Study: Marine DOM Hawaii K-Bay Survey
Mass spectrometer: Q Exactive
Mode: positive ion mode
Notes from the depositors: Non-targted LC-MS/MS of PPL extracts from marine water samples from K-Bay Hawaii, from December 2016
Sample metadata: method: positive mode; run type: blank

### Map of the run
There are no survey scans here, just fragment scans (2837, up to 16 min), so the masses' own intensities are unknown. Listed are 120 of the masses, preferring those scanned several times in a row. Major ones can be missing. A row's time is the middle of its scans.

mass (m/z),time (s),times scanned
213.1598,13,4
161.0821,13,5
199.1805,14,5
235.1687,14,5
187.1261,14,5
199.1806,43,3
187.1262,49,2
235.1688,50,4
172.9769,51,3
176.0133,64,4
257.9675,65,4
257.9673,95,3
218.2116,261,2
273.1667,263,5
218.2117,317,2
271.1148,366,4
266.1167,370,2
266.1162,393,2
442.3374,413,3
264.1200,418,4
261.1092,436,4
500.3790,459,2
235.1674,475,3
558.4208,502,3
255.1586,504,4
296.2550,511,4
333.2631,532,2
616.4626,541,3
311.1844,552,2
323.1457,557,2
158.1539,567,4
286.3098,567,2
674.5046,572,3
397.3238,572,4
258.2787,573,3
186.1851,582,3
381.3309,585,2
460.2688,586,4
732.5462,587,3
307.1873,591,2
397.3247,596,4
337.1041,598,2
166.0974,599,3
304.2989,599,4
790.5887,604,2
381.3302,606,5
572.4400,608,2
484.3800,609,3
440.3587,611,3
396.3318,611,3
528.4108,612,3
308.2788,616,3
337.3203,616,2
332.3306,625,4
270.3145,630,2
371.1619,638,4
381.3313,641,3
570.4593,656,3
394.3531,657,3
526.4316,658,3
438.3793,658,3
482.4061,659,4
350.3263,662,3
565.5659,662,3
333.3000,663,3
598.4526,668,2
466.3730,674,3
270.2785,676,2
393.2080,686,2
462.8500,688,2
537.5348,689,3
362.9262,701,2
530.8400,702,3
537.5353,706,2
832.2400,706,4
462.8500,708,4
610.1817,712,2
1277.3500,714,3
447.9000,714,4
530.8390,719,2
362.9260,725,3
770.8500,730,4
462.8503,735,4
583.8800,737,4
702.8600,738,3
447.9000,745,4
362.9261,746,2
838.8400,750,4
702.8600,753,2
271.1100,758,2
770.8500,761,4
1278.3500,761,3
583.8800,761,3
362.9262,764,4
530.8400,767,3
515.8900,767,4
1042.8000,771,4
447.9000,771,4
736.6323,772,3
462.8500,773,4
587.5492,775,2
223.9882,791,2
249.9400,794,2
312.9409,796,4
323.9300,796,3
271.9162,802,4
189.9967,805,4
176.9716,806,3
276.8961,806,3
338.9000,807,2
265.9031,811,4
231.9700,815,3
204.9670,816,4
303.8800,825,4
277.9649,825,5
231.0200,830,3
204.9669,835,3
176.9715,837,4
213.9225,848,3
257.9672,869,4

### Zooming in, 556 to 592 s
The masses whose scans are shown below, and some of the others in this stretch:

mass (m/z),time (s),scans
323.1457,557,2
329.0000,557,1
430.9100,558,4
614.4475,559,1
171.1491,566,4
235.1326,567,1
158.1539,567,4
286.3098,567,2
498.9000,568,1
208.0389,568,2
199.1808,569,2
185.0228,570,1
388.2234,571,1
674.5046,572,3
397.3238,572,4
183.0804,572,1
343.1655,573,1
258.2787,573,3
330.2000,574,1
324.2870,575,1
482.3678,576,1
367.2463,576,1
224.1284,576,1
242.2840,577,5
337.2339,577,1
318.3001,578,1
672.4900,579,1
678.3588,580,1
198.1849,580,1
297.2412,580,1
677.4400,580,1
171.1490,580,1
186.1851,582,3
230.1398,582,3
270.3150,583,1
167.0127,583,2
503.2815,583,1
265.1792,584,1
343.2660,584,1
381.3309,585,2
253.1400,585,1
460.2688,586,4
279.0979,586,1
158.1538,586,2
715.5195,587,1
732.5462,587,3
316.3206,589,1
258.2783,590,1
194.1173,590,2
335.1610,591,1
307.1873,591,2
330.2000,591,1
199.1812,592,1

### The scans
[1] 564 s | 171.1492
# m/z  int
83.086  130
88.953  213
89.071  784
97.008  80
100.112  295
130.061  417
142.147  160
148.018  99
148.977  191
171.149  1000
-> C9H19N2O+; most likely C9H18N2O as [M+H]+. No structure assigned.
Structure candidates for C9H18N2O [M+H]+, most likely first: 2-amino-N-cyclohexylpropanamide, CC(N)C(=O)NC1CCCCC1, p=0.20 | 1-Cyclohexyl-3-ethylurea, CCNC(=O)NC1CCCCC1, p=0.08 | not listed, p=0.72
Peak formulas, by exact mass: 171.149 precursor | 100.112 C6H14N+ | 89.071 C3H9N2O+ | 83.086 C6H11+

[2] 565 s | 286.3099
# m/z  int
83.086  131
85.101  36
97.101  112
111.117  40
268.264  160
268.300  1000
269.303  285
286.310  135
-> [M+H]+ of C18H39NO; a weak lead is 1-aminooctadecan-4-ol, CCCCCCCCCCCCCCC(O)CCCN or something close to it.
Peak formulas, by exact mass: 286.310 precursor | 268.300 C18H38N+ | 111.117 C8H15+ | 97.101 C7H13+ | 83.086 C6H11+

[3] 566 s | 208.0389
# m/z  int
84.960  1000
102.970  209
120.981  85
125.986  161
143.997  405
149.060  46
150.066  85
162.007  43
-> Reads as calcium adduct ion (CaC7H10N3O2+).

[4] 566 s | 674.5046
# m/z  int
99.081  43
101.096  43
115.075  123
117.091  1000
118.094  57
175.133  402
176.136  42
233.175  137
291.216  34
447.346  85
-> Likely PPG (11), CC(O)COC(C)COC(C)COC(C)COC(C)COC(C)COC(C)COC(C)COC(C)COC(C)COC(C)CO (C33H68O12, [M+NH4]+).
Structure candidates for C33H68O12 [M+NH4]+, most likely first: PPG (11), CC(O)COC(C)COC(C)COC(C)COC(C)COC(C)COC(C)COC(C)COC(C)COC(C)COC(C)CO, p=0.71 | not listed, p=0.29
Peak formulas, by exact mass: 233.175 C12H25O4+ | 175.133 C9H19O3+ | 117.091 C6H13O2+ | 115.075 C6H11O2+ | 101.096 C6H13O+ | 99.081 C6H11O+

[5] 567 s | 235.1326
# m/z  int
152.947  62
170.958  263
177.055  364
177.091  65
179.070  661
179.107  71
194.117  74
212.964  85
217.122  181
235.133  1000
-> C14H19O3+; most likely C14H18O3 as [M+H]+. No structure assigned.
Peak formulas, by exact mass: 235.133 precursor | 217.122 C14H17O2+ | 179.107 C11H15O2+ | 179.070 C10H11O3+ | 177.091 C11H13O2+ | 177.055 C10H9O3+

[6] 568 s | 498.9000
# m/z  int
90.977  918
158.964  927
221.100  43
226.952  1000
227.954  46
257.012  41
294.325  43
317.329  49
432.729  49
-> Likely salt cluster ion.

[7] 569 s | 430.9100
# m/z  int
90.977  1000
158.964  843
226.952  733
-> Likely salt cluster ion.

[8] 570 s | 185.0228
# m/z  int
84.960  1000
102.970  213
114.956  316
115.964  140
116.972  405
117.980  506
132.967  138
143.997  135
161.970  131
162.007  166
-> Likely inorganic or metal-containing ion.

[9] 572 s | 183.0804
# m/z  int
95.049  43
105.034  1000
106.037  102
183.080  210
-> Likely Benzophenone, O=C(c1ccccc1)c1ccccc1 (C13H10O, [M+H]+).
Structure candidates for C13H10O [M+H]+, most likely first: Benzophenone, O=C(c1ccccc1)c1ccccc1, p=0.75 | not listed, p=0.25
Peak formulas, by exact mass: 183.080 precursor | 105.034 C7H5O+ benzoyl | 95.049 C6H7O+

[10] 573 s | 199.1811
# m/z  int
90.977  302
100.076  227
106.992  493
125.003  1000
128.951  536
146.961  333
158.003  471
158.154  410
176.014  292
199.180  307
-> Best ion formula, uncertain: C11H23N2O+. The call may need more than this one scan. Much of the strong signal is not assigned to this ion.

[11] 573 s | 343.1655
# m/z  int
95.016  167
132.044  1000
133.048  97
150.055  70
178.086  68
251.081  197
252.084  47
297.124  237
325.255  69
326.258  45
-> [M+H]+ of C19H22N2O4; a weak lead is CCOC(=O)Nc1ccccc1Cc1ccccc1NC(=O)OCC or something close to it.
Structure candidates for C19H22N2O4 [M+H]+, most likely first: CCOC(=O)Nc1ccccc1Cc1ccccc1NC(=O)OCC, p=0.32 | CCOC(=O)Nc1ccc(Cc2ccc(NC(=O)OCC)cc2)cc1, p=0.26 | CCOC(=O)Nc1ccc(Cc2ccccc2NC(=O)OCC)cc1, p=0.06 | not listed, p=0.36
Peak formulas, by exact mass: 297.124 C17H17N2O3+ | 178.086 C10H12NO2+ | 150.055 C8H8NO2+ | 132.044 C8H6NO+

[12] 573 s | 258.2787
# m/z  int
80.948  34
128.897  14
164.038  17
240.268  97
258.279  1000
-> C16H36NO+; most likely C16H35NO as [M+H]+. No structure assigned.
Structure candidates for C16H35NO [M+H]+, most likely first: 16-aminohexadecan-1-ol, NCCCCCCCCCCCCCCCCO, p=0.27 | 1-aminohexadecan-2-ol, CCCCCCCCCCCCCCC(O)CN, p=0.05 | not listed, p=0.68
Peak formulas, by exact mass: 258.279 precursor | 240.268 C16H34N+

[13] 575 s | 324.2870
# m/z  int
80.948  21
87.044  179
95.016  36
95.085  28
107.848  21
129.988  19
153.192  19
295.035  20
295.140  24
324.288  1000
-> Best ion formula, uncertain: C18H39NNaO2+. Another ion of the same compound would help confirm this.
Peak formulas, by exact mass: 324.288 precursor | 95.085 C7H11+ | 87.044 C4H7O2+

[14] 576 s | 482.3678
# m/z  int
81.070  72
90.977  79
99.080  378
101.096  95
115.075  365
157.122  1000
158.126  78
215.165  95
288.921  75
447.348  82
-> C24H52NO8+; most likely C24H48O8 as [M+NH4]+. No structure assigned.
Structure candidates for C24H48O8 [M+NH4]+, most likely first: C=CCOCC(C)OCC(C)OCC(C)OCC(C)OCC(C)OCC(C)OCC(C)O (in silico), p=0.18 | C=CCOC(C)COC(C)COC(C)COC(C)COC(C)COC(C)COC(C)CO (in silico), p=0.03 | not listed, p=0.79
Peak formulas, by exact mass: 215.165 C12H23O3+ | 157.122 C9H17O2+ | 115.075 C6H11O2+ | 101.096 C6H13O+ | 99.080 C6H11O+ | 81.070 C6H9+

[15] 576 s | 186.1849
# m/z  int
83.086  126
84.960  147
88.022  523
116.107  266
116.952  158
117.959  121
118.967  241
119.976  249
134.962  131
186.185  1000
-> C11H24NO+; most likely C11H23NO as [M+H]+. No structure assigned. Much of the strong signal is not assigned to this ion.

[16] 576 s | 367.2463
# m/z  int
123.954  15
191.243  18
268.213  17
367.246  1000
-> Best ion formula, uncertain: C19H36NaO5+. Another ion of the same compound would help confirm this.

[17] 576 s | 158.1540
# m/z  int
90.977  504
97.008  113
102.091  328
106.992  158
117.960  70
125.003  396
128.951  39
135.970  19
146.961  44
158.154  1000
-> Best ion formula, uncertain: C9H20NO+. This scan alone may not settle the call.

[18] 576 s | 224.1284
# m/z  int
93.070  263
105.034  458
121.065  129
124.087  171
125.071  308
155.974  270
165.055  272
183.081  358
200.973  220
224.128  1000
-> Best ion formula, uncertain: C12H18NO3+.

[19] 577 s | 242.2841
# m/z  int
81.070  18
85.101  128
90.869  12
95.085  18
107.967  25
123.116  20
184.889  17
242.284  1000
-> The ion is C16H36N+.
Peak formulas, by exact mass: 242.284 precursor | 85.101 C6H13+

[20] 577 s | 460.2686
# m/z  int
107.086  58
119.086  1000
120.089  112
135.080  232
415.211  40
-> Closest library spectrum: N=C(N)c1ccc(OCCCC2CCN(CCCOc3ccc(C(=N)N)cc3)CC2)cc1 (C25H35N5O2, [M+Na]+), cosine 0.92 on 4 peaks; too weak to name it.

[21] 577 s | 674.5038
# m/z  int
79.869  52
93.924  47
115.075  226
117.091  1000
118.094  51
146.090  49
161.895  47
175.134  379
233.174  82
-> Tentatively PPG (11), CC(O)COC(C)COC(C)COC(C)COC(C)COC(C)COC(C)COC(C)COC(C)COC(C)COC(C)CO (C33H68O12, [M+NH4]+). Likely class: Organooxygen compounds.
Structure candidates for C33H68O12 [M+NH4]+, most likely first: PPG (11), CC(O)COC(C)COC(C)COC(C)COC(C)COC(C)COC(C)COC(C)COC(C)COC(C)COC(C)CO, p=0.69 | not listed, p=0.31
Peak formulas, by exact mass: 233.174 C12H25O4+ | 175.134 C9H19O3+ | 117.091 C6H13O2+ | 115.075 C6H11O2+

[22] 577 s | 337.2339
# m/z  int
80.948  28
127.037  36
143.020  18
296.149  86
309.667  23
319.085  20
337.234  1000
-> Best ion formula, uncertain: C18H34NaO4+. This scan alone may not settle the call.

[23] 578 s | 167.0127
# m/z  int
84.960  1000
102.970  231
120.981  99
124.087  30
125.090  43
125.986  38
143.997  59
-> Likely inorganic or metal-containing ion.

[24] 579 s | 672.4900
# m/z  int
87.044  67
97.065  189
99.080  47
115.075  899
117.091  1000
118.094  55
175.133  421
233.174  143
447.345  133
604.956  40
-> C33H70NO12+; most likely C33H66O12 as [M+NH4]+. No structure assigned.
Structure candidates for C33H66O12 [M+NH4]+, most likely first: CC(O)COC(C)COC(C)COC(C)COC(C)COC(C)COC(C)COC(C)COC(C)COC(C)COCC1CO1 (in silico), p=0.13 | not listed, p=0.87
Peak formulas, by exact mass: 233.174 C12H25O4+ | 175.133 C9H19O3+ | 117.091 C6H13O2+ | 115.075 C6H11O2+ | 99.080 C6H11O+ | 97.065 C6H9O+ | 87.044 C4H7O2+

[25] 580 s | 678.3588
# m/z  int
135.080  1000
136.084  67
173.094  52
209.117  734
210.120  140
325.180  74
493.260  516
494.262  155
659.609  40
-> Tentatively CC(C)(c1ccc(OCC(O)CO)cc1)c1ccc(OCC(O)COc2ccc(C(C)(C)c3ccc(OCC(O)CO)cc3)cc2)cc1 (C39H48O9, [M+NH4]+).
Structure candidates for C39H48O9 [M+NH4]+, most likely first: CC(C)(c1ccc(OCC(O)CO)cc1)c1ccc(OCC(O)COc2ccc(C(C)(C)c3ccc(OCC(O)CO)cc3)cc2)cc1, p=0.56 | COC(O)COc1ccc(C(C)(C)c2ccc(OCC(O)COc3ccc(C(C)(C)c4ccc(OCC(O)OC)cc4)cc3)cc2)cc1, p=0.09 | not listed, p=0.35
Peak formulas, by exact mass: 493.260 C30H37O6+ | 325.180 C21H25O3+ | 209.117 C12H17O3+ | 135.080 C9H11O+

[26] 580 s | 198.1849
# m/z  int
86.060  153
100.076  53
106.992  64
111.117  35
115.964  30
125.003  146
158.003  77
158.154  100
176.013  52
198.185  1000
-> The ion is C12H24NO+. This scan alone may not settle the call.

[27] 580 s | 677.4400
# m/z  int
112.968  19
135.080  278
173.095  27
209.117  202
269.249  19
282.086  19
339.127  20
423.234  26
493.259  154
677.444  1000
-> Appears at about the same time as scan 24, and the two masses fit one molecule, C33H66O12, as [M+NH4]+ there and [M+Na]+ here. So this ion is probably C33H66NaO12+.
Peak formulas, by exact mass: 677.444 precursor | 493.259 C21H42NaO11+ | 269.249 C17H33O2+ | 209.117 C12H17O3+ | 135.080 C9H11O+

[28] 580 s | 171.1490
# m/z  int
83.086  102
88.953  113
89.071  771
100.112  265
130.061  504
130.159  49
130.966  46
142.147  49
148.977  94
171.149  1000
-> C9H19N2O+; most likely C9H18N2O as [M+H]+. No structure assigned.
Structure candidates for C9H18N2O [M+H]+, most likely first: 2-amino-N-cyclohexylpropanamide, CC(N)C(=O)NC1CCCCC1, p=0.25 | 1-Cyclohexyl-3-ethylurea, CCNC(=O)NC1CCCCC1, p=0.12 | not listed, p=0.63
Peak formulas, by exact mass: 171.149 precursor | 100.112 C6H14N+ | 89.071 C3H9N2O+ | 83.086 C6H11+

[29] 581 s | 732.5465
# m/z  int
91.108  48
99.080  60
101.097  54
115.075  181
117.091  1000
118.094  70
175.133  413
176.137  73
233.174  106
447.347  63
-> Likely PPG (12), CC(O)COC(C)COC(C)COC(C)COC(C)COC(C)COC(C)COC(C)COC(C)COC(C)COC(C)COC(C)CO (C36H74O13, [M+NH4]+). Likely class: Organooxygen compounds.
Structure candidates for C36H74O13 [M+NH4]+, most likely first: PPG (12), CC(O)COC(C)COC(C)COC(C)COC(C)COC(C)COC(C)COC(C)COC(C)COC(C)COC(C)COC(C)CO, p=0.88 | not listed, p=0.12
Peak formulas, by exact mass: 233.174 C12H25O4+ | 175.133 C9H19O3+ | 117.091 C6H13O2+ | 115.075 C6H11O2+ | 101.097 C6H13O+ | 99.080 C6H11O+

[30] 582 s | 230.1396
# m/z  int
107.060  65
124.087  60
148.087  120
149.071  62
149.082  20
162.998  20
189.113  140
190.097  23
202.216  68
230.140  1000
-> Best ion formula, uncertain: C12H16N5+.
Peak formulas, by exact mass: 230.140 precursor | 189.113 C10H13N4+ | 149.082 C7H9N4+ | 148.087 C8H10N3+ | 124.087 C6H10N3+ | 107.060 C6H7N2+

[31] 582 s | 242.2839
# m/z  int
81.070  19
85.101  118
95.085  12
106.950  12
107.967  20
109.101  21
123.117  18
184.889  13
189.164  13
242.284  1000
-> The ion is C16H36N+.

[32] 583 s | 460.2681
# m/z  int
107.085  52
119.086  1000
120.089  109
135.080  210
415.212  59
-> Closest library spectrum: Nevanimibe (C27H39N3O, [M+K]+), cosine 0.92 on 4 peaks; too weak to name it.

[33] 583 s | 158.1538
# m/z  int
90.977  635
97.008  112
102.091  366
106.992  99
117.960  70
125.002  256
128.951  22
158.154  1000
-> Best ion formula, uncertain: C9H20NO+. May be an in-source fragment.

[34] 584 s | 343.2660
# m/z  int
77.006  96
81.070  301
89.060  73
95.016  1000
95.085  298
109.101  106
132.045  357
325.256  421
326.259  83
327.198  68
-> C20H39O2S+; most likely C20H38O2S as [M+H]+. No structure assigned.
Structure candidates for C20H38O2S [M+H]+, most likely first: CCCCCC=CCC=CCCCCCCCCS(=O)CCO (in silico), p=0.18 | not listed, p=0.82
Peak formulas, by exact mass: 325.256 C20H37OS+ | 109.101 C8H13+ | 95.085 C7H11+ | 95.016 C2H7O2S+ | 81.070 C6H9+ | 77.006 C2H5OS+

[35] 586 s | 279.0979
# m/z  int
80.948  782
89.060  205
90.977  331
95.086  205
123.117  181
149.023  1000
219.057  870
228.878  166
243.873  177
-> No annotation.

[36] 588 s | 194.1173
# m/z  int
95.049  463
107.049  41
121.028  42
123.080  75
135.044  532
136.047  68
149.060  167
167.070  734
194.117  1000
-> The ion is C11H16NO2+.
Peak formulas, by exact mass: 194.117 precursor | 149.060 C9H9O2+ | 135.044 C8H7O2+ | 123.080 C8H11O+ | 121.028 C7H5O2+ | 107.049 C7H7O+ | 95.049 C6H7O+

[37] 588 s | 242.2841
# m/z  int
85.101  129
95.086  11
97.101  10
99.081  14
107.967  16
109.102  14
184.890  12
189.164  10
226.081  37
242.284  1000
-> The ion is C16H36N+. This scan alone may not settle the call.
Peak formulas, by exact mass: 242.284 precursor | 97.101 C7H13+ | 85.101 C6H13+

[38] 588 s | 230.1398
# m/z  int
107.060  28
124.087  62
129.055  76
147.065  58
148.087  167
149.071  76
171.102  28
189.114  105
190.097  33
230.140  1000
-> Best ion formula, uncertain: C12H16N5+.
Peak formulas, by exact mass: 230.140 precursor | 189.114 C10H13N4+ | 148.087 C8H10N3+ | 147.065 C7H7N4+ | 124.087 C6H10N3+ | 107.060 C6H7N2+

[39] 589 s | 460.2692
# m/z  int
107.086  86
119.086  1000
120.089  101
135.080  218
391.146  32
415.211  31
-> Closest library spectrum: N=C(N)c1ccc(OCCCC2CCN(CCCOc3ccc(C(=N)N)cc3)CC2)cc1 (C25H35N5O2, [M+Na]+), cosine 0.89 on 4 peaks; too weak to name it.

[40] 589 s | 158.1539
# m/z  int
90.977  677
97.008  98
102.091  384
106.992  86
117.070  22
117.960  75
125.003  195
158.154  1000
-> The ion is C9H20NO+. This scan alone may not settle the call.

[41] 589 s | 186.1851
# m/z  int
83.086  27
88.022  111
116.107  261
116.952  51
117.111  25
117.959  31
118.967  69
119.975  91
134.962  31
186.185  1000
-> C11H24NO+; most likely C11H23NO as [M+H]+. No structure assigned.

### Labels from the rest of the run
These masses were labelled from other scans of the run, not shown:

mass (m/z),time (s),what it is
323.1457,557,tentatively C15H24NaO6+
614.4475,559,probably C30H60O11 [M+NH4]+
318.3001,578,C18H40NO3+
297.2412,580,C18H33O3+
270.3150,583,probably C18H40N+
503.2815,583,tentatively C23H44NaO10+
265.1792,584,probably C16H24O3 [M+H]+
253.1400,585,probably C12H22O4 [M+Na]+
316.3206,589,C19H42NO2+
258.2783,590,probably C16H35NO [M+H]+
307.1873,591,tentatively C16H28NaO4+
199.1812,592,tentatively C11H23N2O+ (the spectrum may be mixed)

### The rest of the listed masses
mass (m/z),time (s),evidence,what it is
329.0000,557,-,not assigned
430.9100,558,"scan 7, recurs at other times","probably a salt cluster ion (perhaps background, or a peak's tail)"
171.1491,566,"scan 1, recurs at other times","probably C9H18N2O [M+H]+ (perhaps background, or a peak's tail)"
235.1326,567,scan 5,probably C14H18O3 [M+H]+
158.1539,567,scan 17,tentatively C9H20NO+
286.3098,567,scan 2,"tentatively 1-aminooctadecan-4-ol or an isomer, C18H39NO [M+H]+"
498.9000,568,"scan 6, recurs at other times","probably a salt cluster ion (perhaps background, or a peak's tail)"
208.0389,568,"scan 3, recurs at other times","probably a calcium adduct ion (perhaps background, or a peak's tail)"
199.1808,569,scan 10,tentatively C11H23N2O+ (the spectrum may be mixed)
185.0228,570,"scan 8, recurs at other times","probably an inorganic or metal-containing ion (perhaps background, or a peak's tail)"
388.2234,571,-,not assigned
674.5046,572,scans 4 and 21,"likely PPG (11), C33H68O12 [M+NH4]+, usually a lab contaminant"
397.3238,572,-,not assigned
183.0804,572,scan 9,"likely Benzophenone, C13H10O [M+H]+, usually a lab contaminant"
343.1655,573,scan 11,"tentatively CCOC(=O)Nc1ccccc1Cc1ccccc1NC(=O)OCC or an isomer, C19H22N2O4 [M+H]+, usually a lab contaminant"
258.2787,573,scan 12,probably C16H35NO [M+H]+
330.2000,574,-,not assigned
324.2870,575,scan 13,tentatively C18H39NNaO2+
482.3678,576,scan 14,probably C24H48O8 [M+NH4]+
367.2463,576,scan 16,tentatively C19H36NaO5+
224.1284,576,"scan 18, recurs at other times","tentatively C12H18NO3+ (perhaps background, or a peak's tail)"
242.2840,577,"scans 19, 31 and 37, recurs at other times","C16H36N+ (perhaps background, or a peak's tail)"
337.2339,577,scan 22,tentatively C18H34NaO4+
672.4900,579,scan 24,probably C33H66O12 [M+NH4]+
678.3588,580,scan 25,"tentatively CC(C)(c1ccc(OCC(O)CO)cc1)c1ccc(OCC(O)COc2ccc(C(C)(C)c3ccc(OCC(O)CO)cc3)cc2)cc1, C39H48O9 [M+NH4]+, usually a lab contaminant"
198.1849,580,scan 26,probably C12H24NO+
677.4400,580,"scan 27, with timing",probably [M+Na]+ of the molecule that gives 672.4900 (C33H66O12)
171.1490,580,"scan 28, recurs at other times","probably C9H18N2O [M+H]+ (perhaps background, or a peak's tail)"
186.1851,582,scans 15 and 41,probably C11H23NO [M+H]+ (the spectrum may be mixed)
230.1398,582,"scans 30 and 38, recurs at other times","tentatively C12H16N5+ (perhaps background, or a peak's tail)"
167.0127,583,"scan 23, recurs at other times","probably an inorganic or metal-containing ion (perhaps background, or a peak's tail)"
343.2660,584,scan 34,probably C20H38O2S [M+H]+
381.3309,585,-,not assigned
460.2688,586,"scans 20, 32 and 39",not assigned
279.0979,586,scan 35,not assigned
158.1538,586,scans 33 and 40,tentatively C9H20NO+
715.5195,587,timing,"probably [M+H]+ of the molecule that gives 732.5462 (likely PPG (12)), usually a lab contaminant"
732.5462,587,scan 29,"likely PPG (12), C36H74O13 [M+NH4]+, usually a lab contaminant"
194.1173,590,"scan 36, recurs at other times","C11H16NO2+ (perhaps background, or a peak's tail)"
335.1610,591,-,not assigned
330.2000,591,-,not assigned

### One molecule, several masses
- At 579 s, 2 masses probably come from one molecule, C33H66O12: 672.4900 [M+NH4]+ and 677.4400 [M+Na]+.
- At 587 s, 2 masses probably come from one molecule, likely PPG (12) (C36H74O13), usually a lab contaminant: 732.5462 [M+NH4]+ and 715.5195 [M+H]+.